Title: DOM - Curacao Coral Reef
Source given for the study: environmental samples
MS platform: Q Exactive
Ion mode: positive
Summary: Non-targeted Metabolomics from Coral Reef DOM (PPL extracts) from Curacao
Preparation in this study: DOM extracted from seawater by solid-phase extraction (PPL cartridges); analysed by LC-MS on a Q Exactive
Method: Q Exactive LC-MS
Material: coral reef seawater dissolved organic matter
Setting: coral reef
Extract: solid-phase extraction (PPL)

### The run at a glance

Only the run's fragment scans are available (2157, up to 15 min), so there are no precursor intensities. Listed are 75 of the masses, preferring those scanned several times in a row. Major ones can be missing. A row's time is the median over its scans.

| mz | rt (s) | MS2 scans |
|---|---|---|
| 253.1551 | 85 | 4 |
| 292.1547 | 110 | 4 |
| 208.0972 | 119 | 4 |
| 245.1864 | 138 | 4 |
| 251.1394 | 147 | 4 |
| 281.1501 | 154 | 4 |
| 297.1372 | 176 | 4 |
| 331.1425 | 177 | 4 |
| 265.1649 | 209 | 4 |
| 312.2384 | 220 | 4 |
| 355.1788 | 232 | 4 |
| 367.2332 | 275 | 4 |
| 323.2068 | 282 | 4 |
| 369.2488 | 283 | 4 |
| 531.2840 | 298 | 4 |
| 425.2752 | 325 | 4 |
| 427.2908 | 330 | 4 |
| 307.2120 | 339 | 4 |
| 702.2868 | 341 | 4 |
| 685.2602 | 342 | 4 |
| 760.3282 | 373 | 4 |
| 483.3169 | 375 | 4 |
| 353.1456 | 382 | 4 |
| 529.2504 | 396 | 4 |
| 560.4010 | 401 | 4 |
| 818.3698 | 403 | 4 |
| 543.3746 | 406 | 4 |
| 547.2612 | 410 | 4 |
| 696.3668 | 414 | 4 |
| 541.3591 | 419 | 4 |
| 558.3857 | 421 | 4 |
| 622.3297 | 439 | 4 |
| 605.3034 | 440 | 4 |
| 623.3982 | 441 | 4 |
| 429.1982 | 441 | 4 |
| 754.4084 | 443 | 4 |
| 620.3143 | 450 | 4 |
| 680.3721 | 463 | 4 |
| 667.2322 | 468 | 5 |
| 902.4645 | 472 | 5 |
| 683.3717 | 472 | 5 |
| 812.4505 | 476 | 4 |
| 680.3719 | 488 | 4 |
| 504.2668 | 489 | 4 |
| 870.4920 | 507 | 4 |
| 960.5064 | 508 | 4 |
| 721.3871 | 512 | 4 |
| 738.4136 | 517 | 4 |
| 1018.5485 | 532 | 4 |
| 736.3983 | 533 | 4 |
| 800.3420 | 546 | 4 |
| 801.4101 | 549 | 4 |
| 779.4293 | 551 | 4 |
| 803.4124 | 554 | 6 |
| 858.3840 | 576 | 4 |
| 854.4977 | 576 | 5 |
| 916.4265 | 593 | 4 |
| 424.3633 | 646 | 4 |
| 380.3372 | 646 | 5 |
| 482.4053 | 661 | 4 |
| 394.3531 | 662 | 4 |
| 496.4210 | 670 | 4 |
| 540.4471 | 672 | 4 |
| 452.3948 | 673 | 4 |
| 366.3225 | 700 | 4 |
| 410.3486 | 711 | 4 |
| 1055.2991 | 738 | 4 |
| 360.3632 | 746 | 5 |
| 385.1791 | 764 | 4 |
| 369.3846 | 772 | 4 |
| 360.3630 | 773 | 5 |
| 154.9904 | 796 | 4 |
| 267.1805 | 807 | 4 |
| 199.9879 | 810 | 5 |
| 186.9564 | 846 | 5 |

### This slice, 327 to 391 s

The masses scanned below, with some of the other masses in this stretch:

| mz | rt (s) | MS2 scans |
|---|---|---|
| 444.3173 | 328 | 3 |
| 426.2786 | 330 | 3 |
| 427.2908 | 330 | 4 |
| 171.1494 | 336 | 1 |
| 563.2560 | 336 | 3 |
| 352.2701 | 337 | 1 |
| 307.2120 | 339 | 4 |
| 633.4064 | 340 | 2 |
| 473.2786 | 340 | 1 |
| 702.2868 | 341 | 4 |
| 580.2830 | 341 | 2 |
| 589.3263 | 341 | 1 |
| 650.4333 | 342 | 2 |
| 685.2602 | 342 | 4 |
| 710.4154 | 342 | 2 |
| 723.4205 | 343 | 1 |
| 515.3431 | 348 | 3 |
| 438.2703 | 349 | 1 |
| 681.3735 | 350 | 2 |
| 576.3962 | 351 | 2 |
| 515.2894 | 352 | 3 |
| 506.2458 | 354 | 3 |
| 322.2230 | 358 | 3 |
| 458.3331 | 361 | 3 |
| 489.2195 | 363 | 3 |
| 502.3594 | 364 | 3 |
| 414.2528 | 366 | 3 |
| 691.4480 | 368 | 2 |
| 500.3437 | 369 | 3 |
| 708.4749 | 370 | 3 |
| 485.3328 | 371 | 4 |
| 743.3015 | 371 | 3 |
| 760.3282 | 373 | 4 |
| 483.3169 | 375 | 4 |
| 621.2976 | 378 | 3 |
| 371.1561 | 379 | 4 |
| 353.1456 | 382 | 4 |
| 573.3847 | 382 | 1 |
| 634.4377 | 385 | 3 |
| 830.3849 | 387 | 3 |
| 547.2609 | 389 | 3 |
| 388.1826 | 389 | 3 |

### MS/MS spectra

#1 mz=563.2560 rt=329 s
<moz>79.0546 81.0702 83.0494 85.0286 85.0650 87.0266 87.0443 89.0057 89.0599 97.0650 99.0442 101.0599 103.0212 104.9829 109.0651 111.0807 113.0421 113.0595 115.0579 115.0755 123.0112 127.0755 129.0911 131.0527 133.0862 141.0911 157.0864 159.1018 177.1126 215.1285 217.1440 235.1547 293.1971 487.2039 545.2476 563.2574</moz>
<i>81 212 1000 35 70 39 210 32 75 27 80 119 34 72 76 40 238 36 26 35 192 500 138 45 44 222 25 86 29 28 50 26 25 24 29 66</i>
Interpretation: Small ions: 159.1018 C8H15O3+, 141.0911 C8H13O2+, 129.0911 C7H13O2+, 127.0755 C7H11O2+, 109.0651 C7H9O+, 101.0599 C5H9O2+, 99.0442 C5H7O2+, 89.0599 C4H9O2+, 87.0443 C4H7O2+, 85.0650 C5H9O+, 83.0494 C5H7O+, 81.0702 C6H9+, 79.0546 C6H7+. Ranked ion formulas (unconfirmed): C23H47O11S2+, score 0.12. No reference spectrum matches.

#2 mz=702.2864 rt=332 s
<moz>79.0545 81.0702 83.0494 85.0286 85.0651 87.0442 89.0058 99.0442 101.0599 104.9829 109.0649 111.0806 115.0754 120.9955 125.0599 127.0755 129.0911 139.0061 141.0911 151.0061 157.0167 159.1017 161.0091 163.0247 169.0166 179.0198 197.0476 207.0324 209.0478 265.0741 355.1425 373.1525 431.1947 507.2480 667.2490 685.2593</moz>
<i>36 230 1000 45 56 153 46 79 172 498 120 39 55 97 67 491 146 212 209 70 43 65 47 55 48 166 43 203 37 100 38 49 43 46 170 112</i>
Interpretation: Neutral losses: NH3 to 685.2593, H2O + NH3 to 667.2490. Small ions: 159.1017 C8H15O3+, 141.0911 C8H13O2+, 129.0911 C7H13O2+, 127.0755 C7H11O2+, 125.0599 C7H9O2+, 115.0754 C6H11O2+, 109.0649 C7H9O+, 101.0599 C5H9O2+, 99.0442 C5H7O2+, 87.0442 C4H7O2+, 85.0651 C5H9O+, 83.0494 C5H7O+, 81.0702 C6H9+. No formula scored well. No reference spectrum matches.

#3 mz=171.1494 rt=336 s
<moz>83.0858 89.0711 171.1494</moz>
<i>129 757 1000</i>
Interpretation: Likely formula C9H18N2O ([M+H]+, ion C9H19N2O+).
Chance of each structure for C9H18N2O [M+H]+: 2-amino-N-cyclohexylpropanamide, CC(N)C(=O)NC1CCCCC1, p=0.08; 2-(methylamino)-N-(1-methylcyclopentyl)acetamide, CNCC(=O)NC1(C)CCCC1, p=0.04; 1-Cyclohexyl-3-ethylurea, CCNC(=O)NC1CCCCC1, p=0.04; not listed, p=0.84
Peak formulas, by exact mass: 83.0858 C6H11+ loss of C3H8N2O; 89.0711 C3H9N2O+ loss of C6H10; 171.1494 C9H19N2O+ precursor

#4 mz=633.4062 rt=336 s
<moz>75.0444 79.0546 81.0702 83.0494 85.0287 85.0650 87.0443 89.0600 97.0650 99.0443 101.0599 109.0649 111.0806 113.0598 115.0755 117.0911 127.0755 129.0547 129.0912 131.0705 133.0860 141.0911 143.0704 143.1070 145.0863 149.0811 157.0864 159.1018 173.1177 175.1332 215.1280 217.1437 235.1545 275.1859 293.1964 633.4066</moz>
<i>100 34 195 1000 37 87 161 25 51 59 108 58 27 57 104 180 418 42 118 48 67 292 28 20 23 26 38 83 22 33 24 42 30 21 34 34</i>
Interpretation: Tentative composition C29H61O14+.
Peak formulas, by exact mass: 75.0444 C3H7O2+; 81.0702 C6H9+; 83.0494 C5H7O+; 85.0650 C5H9O+; 87.0443 C4H7O2+; 97.0650 C6H9O+; 99.0443 C5H7O2+; 101.0599 C5H9O2+; 109.0649 C7H9O+; 113.0598 C6H9O2+; 115.0755 C6H11O2+; 117.0911 C6H13O2+; 127.0755 C7H11O2+; 129.0547 C6H9O3+; 129.0912 C7H13O2+; 131.0705 C6H11O3+; 133.0860 C6H13O3+; 141.0911 C8H13O2+; 159.1018 C8H15O3+; 217.1437 C11H21O4+; 633.4066 C29H61O14+ precursor

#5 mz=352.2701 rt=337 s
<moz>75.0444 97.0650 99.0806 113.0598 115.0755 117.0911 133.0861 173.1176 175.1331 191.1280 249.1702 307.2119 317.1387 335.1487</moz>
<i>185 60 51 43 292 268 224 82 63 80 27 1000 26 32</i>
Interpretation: Tentative composition C17H38NO6+.
Peak formulas, by exact mass: 75.0444 C3H7O2+; 97.0650 C6H9O+; 99.0806 C6H11O+; 113.0598 C6H9O2+; 115.0755 C6H11O2+; 117.0911 C6H13O2+; 133.0861 C6H13O3+; 173.1176 C9H17O3+; 175.1331 C9H19O3+ loss of C8H19NO3; 191.1280 C9H19O4+ loss of C8H19NO2; 307.2119 C15H31O6+ loss of C2H7N

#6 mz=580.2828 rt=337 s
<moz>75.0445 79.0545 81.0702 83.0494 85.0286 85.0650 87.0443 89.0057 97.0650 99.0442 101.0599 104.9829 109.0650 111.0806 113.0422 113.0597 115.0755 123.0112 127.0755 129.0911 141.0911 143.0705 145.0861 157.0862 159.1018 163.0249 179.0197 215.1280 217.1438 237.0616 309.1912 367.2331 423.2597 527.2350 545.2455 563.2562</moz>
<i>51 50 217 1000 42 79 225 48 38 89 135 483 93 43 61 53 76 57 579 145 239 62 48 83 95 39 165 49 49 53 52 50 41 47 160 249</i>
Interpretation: Neutral losses: NH3 to 563.2562, H2O + NH3 to 545.2455. Small ions: 159.1018 C8H15O3+, 157.0862 C8H13O3+, 143.0705 C7H11O3+, 141.0911 C8H13O2+, 129.0911 C7H13O2+, 127.0755 C7H11O2+, 115.0755 C6H11O2+, 113.0597 C6H9O2+, 109.0650 C7H9O+, 101.0599 C5H9O2+, 99.0442 C5H7O2+, 87.0443 C4H7O2+, 85.0650 C5H9O+, 83.0494 C5H7O+, 81.0702 C6H9+, 75.0445 C3H7O2+. No formula scored well. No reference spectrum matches.

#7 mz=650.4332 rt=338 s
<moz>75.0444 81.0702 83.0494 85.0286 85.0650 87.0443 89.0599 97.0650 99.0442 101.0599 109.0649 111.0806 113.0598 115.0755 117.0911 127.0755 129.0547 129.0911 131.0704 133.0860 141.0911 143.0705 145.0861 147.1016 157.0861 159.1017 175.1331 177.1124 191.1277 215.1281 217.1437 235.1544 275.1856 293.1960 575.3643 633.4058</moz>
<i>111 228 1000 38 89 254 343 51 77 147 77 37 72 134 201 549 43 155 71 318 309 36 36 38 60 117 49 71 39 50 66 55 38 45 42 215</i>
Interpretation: Likely formula C29H60O14 ([M+NH4]+, ion C29H64NO14+).
Peak formulas, by exact mass: 75.0444 C3H7O2+; 81.0702 C6H9+; 83.0494 C5H7O+; 85.0650 C5H9O+; 87.0443 C4H7O2+; 89.0599 C4H9O2+; 97.0650 C6H9O+; 99.0442 C5H7O2+; 101.0599 C5H9O2+; 109.0649 C7H9O+; 113.0598 C6H9O2+; 115.0755 C6H11O2+; 117.0911 C6H13O2+; 127.0755 C7H11O2+; 129.0547 C6H9O3+; 129.0911 C7H13O2+; 131.0704 C6H11O3+; 133.0860 C6H13O3+; 141.0911 C8H13O2+; 157.0861 C8H13O3+; 159.1017 C8H15O3+; 175.1331 C9H19O3+; 177.1124 C8H17O4+; 215.1281 C11H19O4+; 217.1437 C11H21O4+; 235.1544 C11H23O5+; 293.1960 C14H29O6+; 575.3643 C26H55O13+ loss of C3H9NO; 633.4058 C29H61O14+ loss of NH3

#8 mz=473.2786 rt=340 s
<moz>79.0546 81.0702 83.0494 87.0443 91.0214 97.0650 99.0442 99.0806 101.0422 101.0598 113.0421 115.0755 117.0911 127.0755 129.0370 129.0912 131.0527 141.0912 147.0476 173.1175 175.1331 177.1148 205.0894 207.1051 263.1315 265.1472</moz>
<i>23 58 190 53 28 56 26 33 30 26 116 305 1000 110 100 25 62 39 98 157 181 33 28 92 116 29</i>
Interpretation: Small ions: 173.1175 C9H17O3+, 127.0755 C7H11O2+, 117.0911 C6H13O2+, 115.0755 C6H11O2+, 97.0650 C6H9O+, 87.0443 C4H7O2+, 83.0494 C5H7O+, 81.0702 C6H9+. No formula scored well. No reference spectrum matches.

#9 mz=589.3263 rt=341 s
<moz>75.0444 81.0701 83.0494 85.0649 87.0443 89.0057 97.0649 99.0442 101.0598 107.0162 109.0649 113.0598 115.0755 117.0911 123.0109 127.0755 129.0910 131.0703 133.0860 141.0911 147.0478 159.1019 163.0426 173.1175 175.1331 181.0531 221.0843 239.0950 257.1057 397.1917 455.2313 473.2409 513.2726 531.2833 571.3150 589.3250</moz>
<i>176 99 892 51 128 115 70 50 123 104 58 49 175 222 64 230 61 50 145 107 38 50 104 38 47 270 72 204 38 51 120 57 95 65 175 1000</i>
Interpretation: Neutral losses: H2O to 571.3150. Small ions: 159.1019 C8H15O3+, 141.0911 C8H13O2+, 133.0860 C6H13O3+, 131.0703 C6H11O3+, 129.0910 C7H13O2+, 127.0755 C7H11O2+, 117.0911 C6H13O2+, 115.0755 C6H11O2+, 113.0598 C6H9O2+, 109.0649 C7H9O+, 101.0598 C5H9O2+, 99.0442 C5H7O2+, 97.0649 C6H9O+, 87.0443 C4H7O2+, 85.0649 C5H9O+, 83.0494 C5H7O+, 81.0701 C6H9+, 75.0444 C3H7O2+. Possible markers: 133.0860 (polyethylene glycol unit). Ranked ion formulas (unconfirmed): C26H53O12S+, score 0.21. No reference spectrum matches.

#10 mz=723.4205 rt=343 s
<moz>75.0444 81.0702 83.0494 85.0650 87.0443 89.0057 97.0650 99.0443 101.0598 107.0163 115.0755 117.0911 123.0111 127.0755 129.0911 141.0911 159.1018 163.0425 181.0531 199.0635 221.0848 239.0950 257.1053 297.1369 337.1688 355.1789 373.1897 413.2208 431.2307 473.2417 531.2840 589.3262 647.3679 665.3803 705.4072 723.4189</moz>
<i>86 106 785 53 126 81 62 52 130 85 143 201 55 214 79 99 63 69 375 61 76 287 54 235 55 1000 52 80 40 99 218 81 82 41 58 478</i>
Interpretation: Ranked ion formulas (unconfirmed): C32H67O15S+, score 0.59; C39H60N2NaO9+, score 0.32; C41H59N2O9+, score 0.09. If right, neutral C32H66O15S, [M+H]+. Under C32H67O15S+: fragment formulas: 705.4072 C32H65O14S+, 665.3803 C29H61O14S+, 647.3679 C29H59O13S+, 589.3262 C26H53O12S+, 531.2840 C23H47O11S+, 473.2417 C20H41O10S+, 413.2208 C18H37O8S+, 373.1897 C15H33O8S+, 355.1789 C15H31O7S+, 337.1688 C15H29O6S+, 297.1369 C12H25O6S+, 257.1053 C9H21O6S+, 239.0950 C9H19O5S+, 221.0848 C9H17O4S+, 199.0635 C6H15O5S+, 181.0531 C6H13O4S+, 163.0425 C6H11O3S+, 159.1018 C8H15O3+, 141.0911 C8H13O2+, 129.0911 C7H13O2+, 127.0755 C7H11O2+, 123.0111 C3H7O3S+, 117.0911 C6H13O2+, 115.0755 C6H11O2+, 107.0163 C3H7O2S+, 101.0598 C5H9O2+, 99.0443 C5H7O2+, 97.0650 C6H9O+, 89.0057 C3H5OS+, 87.0443 C4H7O2+, 85.0650 C5H9O+, 83.0494 C5H7O+, 81.0702 C6H9+, 75.0444 C3H7O2+. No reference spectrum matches.

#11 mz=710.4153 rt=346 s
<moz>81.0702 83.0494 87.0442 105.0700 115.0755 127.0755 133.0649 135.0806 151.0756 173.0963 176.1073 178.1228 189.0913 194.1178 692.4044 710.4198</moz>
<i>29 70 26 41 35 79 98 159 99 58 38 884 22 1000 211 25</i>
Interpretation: Neutral losses: H2O to 692.4044. Small ions: 135.0806 C9H11O+, 127.0755 C7H11O2+, 83.0494 C5H7O+. Ranked ion formulas (unconfirmed): C30H64NO17+, score 0.50; C34H64NO12S+, score 0.44. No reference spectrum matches.

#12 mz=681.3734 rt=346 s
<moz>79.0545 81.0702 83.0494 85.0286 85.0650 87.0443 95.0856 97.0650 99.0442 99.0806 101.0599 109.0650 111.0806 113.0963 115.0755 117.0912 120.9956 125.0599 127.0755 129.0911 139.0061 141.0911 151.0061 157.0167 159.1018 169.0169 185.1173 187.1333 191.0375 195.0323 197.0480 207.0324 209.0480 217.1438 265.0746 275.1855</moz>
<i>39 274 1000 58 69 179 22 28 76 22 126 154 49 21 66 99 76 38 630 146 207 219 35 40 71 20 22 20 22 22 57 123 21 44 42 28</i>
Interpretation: Small ions: 159.1018 C8H15O3+, 141.0911 C8H13O2+, 129.0911 C7H13O2+, 127.0755 C7H11O2+, 117.0912 C6H13O2+, 115.0755 C6H11O2+, 109.0650 C7H9O+, 101.0599 C5H9O2+, 99.0442 C5H7O2+, 87.0443 C4H7O2+, 85.0650 C5H9O+, 85.0286 C4H5O2+, 83.0494 C5H7O+, 81.0702 C6H9+. No formula scored well. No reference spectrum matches.

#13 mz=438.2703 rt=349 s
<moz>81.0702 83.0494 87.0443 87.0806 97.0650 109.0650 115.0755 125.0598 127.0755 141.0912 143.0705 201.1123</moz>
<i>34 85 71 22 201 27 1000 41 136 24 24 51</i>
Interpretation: Likely formula C20H36O9 ([M+NH4]+, ion C20H40NO9+).
Peak formulas, by exact mass: 83.0494 C5H7O+; 87.0443 C4H7O2+; 97.0650 C6H9O+; 115.0755 C6H11O2+; 125.0598 C7H9O2+; 127.0755 C7H11O2+; 201.1123 C10H17O4+

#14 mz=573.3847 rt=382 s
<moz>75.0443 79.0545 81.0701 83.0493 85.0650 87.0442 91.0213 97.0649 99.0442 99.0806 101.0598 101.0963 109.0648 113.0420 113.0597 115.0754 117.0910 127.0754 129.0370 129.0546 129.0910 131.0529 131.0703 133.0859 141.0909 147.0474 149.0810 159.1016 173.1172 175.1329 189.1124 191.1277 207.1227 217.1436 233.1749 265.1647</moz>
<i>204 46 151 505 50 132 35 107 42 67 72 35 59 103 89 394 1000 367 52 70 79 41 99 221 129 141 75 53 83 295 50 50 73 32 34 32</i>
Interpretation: Tentative composition C27H57O12+. Another ion of the same compound would help confirm this.
Peak formulas, by exact mass: 75.0443 C3H7O2+; 79.0545 C6H7+; 81.0701 C6H9+; 83.0493 C5H7O+; 85.0650 C5H9O+; 87.0442 C4H7O2+; 97.0649 C6H9O+; 99.0442 C5H7O2+; 99.0806 C6H11O+; 101.0598 C5H9O2+; 109.0648 C7H9O+; 113.0597 C6H9O2+; 115.0754 C6H11O2+; 117.0910 C6H13O2+; 127.0754 C7H11O2+; 129.0546 C6H9O3+; 129.0910 C7H13O2+; 131.0703 C6H11O3+; 133.0859 C6H13O3+; 141.0909 C8H13O2+; 149.0810 C6H13O4+; 159.1016 C8H15O3+; 173.1172 C9H17O3+; 175.1329 C9H19O3+; 189.1124 C9H17O4+; 191.1277 C9H19O4+; 207.1227 C9H19O5+

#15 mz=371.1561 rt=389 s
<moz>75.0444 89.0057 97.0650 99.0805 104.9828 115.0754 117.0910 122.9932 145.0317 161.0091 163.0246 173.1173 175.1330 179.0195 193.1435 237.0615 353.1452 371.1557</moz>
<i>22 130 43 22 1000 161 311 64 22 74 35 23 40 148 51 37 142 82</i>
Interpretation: Likely formula C15H30O6S2 ([M+H]+, ion C15H31O6S2+).
Peak formulas, by exact mass: 89.0057 C3H5OS+; 97.0650 C6H9O+; 115.0754 C6H11O2+; 117.0910 C6H13O2+; 175.1330 C9H19O3+ loss of C6H12O3S2; 179.0195 C6H11O2S2+ loss of C9H20O4; 193.1435 C9H21O4+ loss of C6H10O2S2; 353.1452 C15H29O5S2+ loss of H2O; 371.1557 C15H31O6S2+ precursor

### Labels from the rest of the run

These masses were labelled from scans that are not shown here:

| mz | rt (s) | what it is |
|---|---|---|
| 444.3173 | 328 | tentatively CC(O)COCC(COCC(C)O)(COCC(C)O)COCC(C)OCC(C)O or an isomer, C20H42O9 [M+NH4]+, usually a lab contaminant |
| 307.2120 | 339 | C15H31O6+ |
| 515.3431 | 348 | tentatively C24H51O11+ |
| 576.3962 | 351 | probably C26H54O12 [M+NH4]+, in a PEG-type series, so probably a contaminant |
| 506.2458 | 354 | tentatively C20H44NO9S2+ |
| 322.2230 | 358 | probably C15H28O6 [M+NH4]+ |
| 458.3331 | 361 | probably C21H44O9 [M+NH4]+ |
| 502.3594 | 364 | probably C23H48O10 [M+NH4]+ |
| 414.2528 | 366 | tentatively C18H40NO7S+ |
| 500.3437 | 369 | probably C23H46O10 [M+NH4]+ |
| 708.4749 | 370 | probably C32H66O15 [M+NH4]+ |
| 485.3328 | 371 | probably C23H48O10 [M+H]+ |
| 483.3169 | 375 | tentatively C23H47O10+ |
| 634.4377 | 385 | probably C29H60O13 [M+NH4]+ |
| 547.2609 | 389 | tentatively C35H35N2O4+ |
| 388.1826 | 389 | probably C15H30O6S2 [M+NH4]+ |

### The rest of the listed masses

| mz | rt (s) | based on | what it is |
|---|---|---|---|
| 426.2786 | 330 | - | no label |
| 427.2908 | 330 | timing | probably [M+H]+ of the molecule that gives 444.3173 (tentatively CC(O)COCC(COCC(C)O)(COCC(C)O)COCC(C)OCC(C)O or an isomer), usually a lab contaminant |
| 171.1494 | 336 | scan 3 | probably C9H18N2O [M+H]+ |
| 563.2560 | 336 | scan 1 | no label |
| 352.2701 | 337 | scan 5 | tentatively C17H38NO6+ |
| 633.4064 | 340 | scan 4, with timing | probably [M+H]+ of the molecule that gives 650.4333 (C29H60O14) |
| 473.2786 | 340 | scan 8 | no label |
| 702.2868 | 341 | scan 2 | no label |
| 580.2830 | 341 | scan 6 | no label |
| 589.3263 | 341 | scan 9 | no label |
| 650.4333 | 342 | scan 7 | probably C29H60O14 [M+NH4]+ |
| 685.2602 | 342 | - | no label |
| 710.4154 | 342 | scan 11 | no label |
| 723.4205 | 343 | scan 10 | no label |
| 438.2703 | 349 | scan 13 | probably C20H36O9 [M+NH4]+ |
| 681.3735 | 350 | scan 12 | no label |
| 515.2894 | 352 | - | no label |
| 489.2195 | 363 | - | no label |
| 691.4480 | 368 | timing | probably [M+H]+ of the molecule that gives 708.4749 (C32H66O15) |
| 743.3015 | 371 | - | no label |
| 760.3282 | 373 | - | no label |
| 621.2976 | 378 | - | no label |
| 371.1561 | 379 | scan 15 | probably C15H30O6S2 [M+H]+ |
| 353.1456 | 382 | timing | probably [M+H-H2O]+ of the molecule that gives 371.1561 (C15H30O6S2) |
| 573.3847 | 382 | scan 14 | tentatively C27H57O12+ |
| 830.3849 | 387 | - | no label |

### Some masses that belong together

- At 328 s, 2 masses probably come from one molecule, tentatively CC(O)COCC(COCC(C)O)(COCC(C)O)COCC(C)OCC(C)O or an isomer (C20H42O9), usually a lab contaminant: 444.3173 [M+NH4]+ and 427.2908 [M+H]+.
- At 342 s, 2 masses probably come from one molecule, C29H60O14: 650.4333 [M+NH4]+ and 633.4064 [M+H]+.
- At 370 s, 2 masses probably come from one molecule, C32H66O15: 708.4749 [M+NH4]+ and 691.4480 [M+H]+.
- At 379 s, 2 masses probably come from one molecule, C15H30O6S2: 371.1561 [M+H]+ and 353.1456 [M+H-H2O]+.